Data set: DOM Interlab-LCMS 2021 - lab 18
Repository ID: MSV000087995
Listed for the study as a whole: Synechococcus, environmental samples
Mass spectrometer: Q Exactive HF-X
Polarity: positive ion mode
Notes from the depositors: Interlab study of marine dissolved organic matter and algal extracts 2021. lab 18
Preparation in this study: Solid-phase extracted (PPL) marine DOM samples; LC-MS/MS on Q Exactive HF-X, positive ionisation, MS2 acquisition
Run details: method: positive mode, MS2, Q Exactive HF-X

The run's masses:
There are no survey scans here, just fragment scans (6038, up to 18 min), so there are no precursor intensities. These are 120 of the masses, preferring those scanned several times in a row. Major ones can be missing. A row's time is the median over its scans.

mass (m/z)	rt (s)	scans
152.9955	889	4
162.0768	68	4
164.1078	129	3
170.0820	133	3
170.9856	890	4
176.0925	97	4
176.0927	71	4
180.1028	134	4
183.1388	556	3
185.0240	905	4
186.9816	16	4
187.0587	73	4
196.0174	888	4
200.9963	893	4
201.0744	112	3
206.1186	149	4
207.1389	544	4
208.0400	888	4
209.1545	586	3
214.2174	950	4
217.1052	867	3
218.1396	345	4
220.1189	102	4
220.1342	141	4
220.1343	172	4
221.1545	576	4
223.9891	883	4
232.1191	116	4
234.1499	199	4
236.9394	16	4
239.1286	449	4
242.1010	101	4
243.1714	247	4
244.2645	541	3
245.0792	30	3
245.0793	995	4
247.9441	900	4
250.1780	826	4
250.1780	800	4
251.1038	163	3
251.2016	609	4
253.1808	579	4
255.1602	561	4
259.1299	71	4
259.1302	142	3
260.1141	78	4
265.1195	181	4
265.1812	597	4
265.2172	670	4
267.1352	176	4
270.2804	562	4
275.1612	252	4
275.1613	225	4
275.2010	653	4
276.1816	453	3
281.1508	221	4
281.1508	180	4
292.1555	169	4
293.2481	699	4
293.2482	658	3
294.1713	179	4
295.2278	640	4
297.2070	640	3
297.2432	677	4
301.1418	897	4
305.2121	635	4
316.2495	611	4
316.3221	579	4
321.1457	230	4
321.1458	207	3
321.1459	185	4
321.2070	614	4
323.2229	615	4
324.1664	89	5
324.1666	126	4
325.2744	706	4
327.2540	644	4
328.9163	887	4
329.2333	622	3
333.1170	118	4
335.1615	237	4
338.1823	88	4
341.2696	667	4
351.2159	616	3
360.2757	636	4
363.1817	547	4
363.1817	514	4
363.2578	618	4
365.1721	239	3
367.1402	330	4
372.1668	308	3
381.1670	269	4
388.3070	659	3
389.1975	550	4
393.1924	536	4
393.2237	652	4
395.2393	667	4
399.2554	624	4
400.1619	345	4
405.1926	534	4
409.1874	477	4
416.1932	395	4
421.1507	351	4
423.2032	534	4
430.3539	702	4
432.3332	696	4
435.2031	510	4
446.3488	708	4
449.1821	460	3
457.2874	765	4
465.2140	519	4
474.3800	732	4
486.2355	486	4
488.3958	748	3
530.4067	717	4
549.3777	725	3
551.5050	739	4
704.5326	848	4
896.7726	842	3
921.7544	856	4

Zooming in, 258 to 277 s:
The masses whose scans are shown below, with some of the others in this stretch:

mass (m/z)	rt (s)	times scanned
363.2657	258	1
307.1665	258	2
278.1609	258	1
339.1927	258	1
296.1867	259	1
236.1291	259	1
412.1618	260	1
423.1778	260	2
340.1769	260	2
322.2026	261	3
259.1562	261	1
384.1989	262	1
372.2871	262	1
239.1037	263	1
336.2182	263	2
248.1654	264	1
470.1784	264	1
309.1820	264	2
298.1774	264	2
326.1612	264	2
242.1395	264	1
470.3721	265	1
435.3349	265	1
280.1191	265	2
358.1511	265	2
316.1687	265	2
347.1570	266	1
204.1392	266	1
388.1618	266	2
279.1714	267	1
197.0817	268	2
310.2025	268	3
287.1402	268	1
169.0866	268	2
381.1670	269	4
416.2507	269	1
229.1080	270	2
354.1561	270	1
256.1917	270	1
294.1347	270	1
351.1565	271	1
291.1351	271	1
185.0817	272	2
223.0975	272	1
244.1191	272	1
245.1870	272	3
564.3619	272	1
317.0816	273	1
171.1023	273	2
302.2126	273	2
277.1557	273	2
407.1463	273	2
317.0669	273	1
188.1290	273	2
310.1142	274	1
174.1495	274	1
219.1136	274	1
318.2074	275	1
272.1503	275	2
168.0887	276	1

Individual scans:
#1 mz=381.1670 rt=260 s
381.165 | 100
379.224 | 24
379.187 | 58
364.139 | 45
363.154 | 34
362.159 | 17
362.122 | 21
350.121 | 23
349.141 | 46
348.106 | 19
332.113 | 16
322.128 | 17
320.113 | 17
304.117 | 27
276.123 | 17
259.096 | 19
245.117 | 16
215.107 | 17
Ion formula probably C18H25N2O7+. Another ion of the same compound would help confirm this. (p = 0.64)

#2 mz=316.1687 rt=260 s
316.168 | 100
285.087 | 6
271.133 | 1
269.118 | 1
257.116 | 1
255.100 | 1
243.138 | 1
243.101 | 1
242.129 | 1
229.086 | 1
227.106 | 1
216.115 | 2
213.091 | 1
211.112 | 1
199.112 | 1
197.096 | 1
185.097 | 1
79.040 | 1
Small ions: 79.040 C2H7O3+.

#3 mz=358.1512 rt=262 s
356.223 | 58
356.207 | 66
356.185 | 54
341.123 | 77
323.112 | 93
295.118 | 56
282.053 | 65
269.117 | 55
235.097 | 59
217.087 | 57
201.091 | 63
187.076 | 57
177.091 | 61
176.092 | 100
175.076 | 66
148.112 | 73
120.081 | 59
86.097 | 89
Ion formula probably C16H24NO8+. (p = 0.81)

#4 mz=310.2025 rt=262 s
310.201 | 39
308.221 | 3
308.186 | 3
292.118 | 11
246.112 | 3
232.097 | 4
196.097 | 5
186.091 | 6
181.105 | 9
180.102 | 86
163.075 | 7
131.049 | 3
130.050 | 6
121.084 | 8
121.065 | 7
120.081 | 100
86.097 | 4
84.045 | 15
Ion formula C17H28NO4+; adduct and structure open. (p = 0.94)

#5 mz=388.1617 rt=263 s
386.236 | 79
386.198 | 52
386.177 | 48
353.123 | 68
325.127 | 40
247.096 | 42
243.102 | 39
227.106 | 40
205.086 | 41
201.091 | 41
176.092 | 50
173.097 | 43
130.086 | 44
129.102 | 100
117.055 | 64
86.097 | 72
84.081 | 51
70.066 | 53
Ion formula probably C17H26NO9+. This scan alone may not settle the call. (p = 0.65)

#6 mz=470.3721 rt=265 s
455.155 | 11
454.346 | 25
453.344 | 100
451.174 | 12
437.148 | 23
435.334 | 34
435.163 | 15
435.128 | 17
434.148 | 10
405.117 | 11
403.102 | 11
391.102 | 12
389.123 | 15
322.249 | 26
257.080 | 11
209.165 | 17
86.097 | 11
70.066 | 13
Assigned ions: 453.344 C24H45N4O4+, 435.334 C24H43N4O3+, 322.249 C18H32N3O2+. Ion formula probably C24H48N5O4+. (p = 0.54)

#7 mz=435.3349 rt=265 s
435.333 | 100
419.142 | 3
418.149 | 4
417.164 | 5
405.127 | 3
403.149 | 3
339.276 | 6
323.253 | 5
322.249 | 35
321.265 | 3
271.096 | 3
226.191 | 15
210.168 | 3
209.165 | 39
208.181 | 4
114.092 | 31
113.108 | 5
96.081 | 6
Assigned ions: 322.249 C18H32N3O2+, 209.165 C12H21N2O+, 114.092 C6H12NO+. Ion formula probably C24H43N4O3+. (p = 0.57)

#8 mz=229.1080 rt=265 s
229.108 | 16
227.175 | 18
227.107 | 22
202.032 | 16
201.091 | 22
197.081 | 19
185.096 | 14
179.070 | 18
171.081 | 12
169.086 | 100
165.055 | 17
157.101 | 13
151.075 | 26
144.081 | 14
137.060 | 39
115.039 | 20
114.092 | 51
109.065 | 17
Likely formula C11H16O5 ([M+H]+, ion C11H17O5+). (p = 0.84)

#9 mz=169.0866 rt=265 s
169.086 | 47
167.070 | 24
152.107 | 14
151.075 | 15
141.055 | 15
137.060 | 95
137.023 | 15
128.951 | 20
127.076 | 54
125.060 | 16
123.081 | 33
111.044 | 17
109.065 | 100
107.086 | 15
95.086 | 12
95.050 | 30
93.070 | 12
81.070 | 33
Ion formula C9H13O3+; adduct and structure open. (p = 1.00)

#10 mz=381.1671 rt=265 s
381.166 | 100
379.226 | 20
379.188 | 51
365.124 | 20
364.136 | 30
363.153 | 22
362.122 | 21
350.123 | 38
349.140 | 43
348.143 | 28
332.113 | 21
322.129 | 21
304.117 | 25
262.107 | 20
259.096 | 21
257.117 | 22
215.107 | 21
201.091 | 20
Likely metal adduct ion. (p = 0.52)

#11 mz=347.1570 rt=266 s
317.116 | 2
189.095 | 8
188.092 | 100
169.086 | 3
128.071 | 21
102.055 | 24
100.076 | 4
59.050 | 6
Ranked ion formulas (unconfirmed): C13H23N4O7+, score 0.13. Small ions: 102.055 C4H8NO2+, 59.050 C3H7O+.

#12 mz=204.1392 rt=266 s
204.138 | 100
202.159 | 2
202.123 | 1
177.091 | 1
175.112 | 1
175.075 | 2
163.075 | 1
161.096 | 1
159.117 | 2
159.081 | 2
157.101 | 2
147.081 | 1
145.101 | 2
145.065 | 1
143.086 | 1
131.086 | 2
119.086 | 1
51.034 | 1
Peaks explained: 159.117 C12H15+, 159.081 C11H11O+, 131.086 C10H11+. Likely formula C13H17NO ([M+H]+, ion C13H18NO+). (p = 0.83)

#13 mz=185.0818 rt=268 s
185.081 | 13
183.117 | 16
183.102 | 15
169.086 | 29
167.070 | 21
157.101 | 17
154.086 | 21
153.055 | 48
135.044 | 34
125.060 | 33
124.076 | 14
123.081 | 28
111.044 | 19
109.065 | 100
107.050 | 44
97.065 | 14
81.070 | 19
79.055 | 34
Ion formula C9H13O4+; adduct and structure open. (p = 1.00)

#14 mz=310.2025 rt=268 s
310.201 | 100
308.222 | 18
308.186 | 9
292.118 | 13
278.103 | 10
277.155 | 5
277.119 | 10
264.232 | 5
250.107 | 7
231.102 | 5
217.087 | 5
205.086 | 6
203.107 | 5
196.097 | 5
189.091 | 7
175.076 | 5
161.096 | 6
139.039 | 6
Assigned ions: 196.097 C10H14NO3+, 161.096 C11H13O+, 139.039 C7H7O3+. Ion formula probably C17H28NO4+.

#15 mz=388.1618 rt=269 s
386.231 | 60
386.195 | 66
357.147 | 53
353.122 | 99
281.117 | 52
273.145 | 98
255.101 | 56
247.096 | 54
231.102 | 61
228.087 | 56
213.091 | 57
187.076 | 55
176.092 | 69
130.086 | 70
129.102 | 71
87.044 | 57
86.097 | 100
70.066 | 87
Ion formula probably C17H26NO9+. This scan alone may not settle the call. (p = 0.62)

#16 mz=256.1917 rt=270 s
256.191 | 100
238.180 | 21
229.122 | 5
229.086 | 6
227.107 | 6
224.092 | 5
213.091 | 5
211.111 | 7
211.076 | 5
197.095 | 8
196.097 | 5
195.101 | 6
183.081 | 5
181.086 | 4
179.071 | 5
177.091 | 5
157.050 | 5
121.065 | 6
Ion formula probably C14H26NO3+.

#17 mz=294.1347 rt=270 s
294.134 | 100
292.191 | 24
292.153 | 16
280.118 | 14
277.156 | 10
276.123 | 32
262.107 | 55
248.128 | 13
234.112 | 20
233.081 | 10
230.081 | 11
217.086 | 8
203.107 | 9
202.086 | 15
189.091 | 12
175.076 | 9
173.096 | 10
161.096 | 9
Assigned product ions: 276.123 C15H18NO4+, 262.107 C14H16NO4+, 234.112 C13H16NO3+. Ion formula C15H20NO5+; adduct and structure open. (p = 1.00)

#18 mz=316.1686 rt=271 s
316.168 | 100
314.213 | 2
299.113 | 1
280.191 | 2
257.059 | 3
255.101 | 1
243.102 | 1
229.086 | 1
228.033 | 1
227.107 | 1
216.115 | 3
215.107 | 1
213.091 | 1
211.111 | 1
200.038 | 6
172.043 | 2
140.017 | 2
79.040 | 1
Neutral losses: HCl to 280.191. Small ions: 79.040 C2H7O3+.

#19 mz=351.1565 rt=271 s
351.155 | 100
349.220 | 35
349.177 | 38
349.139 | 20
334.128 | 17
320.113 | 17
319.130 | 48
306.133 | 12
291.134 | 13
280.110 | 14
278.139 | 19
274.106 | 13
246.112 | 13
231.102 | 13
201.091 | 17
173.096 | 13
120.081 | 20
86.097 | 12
Assigned product ions: 334.128 C17H20NO6+, 320.113 C16H18NO6+, 319.130 C16H19N2O5+, 278.139 C15H20NO4+, 201.091 C13H13O2+, 120.081 C8H10N+. Ion formula probably C17H23N2O6+. (p = 0.75)

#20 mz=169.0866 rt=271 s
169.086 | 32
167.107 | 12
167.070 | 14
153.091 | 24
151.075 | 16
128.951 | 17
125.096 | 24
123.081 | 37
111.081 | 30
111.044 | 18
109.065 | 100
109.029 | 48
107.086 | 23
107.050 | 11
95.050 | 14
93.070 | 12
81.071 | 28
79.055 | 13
Assigned ions: 109.065 C7H9O+, 109.029 C6H5O2+. Ion formula C9H13O3+; adduct and structure open. (p = 0.99)

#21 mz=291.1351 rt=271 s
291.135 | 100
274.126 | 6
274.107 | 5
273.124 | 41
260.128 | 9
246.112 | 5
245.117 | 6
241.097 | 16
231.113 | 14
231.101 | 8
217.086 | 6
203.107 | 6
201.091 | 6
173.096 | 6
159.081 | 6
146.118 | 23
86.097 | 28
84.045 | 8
Peaks explained: 273.124 C15H17N2O3+, 241.097 C14H13N2O2+, 231.113 C13H15N2O2+, 86.097 C5H12N+. Ion formula C15H19N2O4+; adduct and structure open. (p = 0.92)

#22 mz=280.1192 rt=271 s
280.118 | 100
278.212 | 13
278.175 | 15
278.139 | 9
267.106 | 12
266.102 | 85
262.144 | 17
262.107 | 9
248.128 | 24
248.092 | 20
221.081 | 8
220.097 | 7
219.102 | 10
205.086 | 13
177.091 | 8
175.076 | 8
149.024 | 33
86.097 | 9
Ion formula C14H18NO5+; adduct and structure open. (p = 0.97)

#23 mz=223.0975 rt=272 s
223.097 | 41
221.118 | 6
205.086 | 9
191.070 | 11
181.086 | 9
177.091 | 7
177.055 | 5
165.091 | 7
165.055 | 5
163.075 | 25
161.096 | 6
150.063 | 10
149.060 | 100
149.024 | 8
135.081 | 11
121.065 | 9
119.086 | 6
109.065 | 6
Ion formula C12H15O4+; adduct and structure open. (p = 1.00)

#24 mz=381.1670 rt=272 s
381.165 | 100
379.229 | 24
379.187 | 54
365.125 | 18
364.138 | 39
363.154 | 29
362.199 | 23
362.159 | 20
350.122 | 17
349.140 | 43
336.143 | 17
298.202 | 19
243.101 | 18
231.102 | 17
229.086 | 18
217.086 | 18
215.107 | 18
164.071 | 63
Reads as calcium adduct ion (CaC15H30N2O5Na+). (p = 0.52)

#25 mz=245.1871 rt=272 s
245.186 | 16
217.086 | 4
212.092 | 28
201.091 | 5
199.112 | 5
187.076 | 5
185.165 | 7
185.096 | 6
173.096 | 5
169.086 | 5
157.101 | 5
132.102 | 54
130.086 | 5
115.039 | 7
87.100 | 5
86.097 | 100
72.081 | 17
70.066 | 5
Likely formula C12H24N2O3 ([M+H]+, ion C12H25N2O3+). (p = 0.82)

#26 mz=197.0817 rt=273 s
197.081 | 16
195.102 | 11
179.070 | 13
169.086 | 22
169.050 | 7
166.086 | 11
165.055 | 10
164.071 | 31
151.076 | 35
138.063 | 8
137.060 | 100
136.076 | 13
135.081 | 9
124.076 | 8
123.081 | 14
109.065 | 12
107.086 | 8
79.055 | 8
Ion formula C10H13O4+; adduct and structure open. (p = 1.00)

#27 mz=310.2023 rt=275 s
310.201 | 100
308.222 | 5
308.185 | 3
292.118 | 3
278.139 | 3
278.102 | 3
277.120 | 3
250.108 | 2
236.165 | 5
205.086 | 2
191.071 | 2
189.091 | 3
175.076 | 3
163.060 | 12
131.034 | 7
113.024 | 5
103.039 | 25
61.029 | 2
Ion formula probably C17H28NO4+. (p = 0.76)

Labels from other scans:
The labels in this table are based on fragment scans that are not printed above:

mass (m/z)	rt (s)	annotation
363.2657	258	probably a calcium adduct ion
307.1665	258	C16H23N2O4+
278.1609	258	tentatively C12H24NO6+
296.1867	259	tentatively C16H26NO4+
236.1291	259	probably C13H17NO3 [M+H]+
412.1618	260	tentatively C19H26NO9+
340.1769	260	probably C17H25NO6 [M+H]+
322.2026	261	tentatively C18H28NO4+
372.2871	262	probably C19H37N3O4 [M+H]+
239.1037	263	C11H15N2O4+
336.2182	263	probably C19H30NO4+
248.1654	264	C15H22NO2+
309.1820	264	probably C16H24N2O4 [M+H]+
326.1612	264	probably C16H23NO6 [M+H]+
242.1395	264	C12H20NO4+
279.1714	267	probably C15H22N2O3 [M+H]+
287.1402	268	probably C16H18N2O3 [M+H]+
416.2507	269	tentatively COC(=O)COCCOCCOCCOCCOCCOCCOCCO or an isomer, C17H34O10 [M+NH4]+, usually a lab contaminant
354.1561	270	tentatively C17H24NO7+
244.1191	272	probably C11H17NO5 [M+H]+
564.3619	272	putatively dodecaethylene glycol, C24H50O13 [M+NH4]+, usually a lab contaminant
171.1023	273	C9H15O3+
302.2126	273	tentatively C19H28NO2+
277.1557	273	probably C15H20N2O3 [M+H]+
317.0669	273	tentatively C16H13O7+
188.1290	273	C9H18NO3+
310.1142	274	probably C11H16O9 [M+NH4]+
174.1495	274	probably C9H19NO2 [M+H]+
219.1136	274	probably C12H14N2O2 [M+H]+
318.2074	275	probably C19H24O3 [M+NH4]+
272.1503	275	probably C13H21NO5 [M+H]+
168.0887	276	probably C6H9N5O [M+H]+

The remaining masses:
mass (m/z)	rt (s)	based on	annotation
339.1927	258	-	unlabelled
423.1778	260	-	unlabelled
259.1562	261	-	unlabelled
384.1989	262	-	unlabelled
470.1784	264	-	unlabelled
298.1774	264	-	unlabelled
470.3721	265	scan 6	tentatively C24H48N5O4+
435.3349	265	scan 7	tentatively C24H43N4O3+
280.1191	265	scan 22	C14H18NO5+
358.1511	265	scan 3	tentatively C16H24NO8+
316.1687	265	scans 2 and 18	unlabelled
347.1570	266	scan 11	unlabelled
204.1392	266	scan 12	probably C13H17NO [M+H]+
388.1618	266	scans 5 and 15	tentatively C17H26NO9+
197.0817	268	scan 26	C10H13O4+
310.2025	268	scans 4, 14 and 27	C17H28NO4+
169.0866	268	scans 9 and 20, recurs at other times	C9H13O3+ (perhaps background, or a peak's tail)
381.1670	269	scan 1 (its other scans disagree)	tentatively C18H25N2O7+
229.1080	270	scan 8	probably C11H16O5 [M+H]+
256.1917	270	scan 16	tentatively C14H26NO3+
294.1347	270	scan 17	C15H20NO5+
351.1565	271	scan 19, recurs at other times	tentatively C17H23N2O6+ (perhaps background, or a peak's tail)
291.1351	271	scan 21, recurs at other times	C15H19N2O4+ (perhaps background, or a peak's tail)
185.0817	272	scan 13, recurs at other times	C9H13O4+ (perhaps background, or a peak's tail)
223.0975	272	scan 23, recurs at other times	C12H15O4+ (perhaps background, or a peak's tail)
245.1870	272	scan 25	probably C12H24N2O3 [M+H]+
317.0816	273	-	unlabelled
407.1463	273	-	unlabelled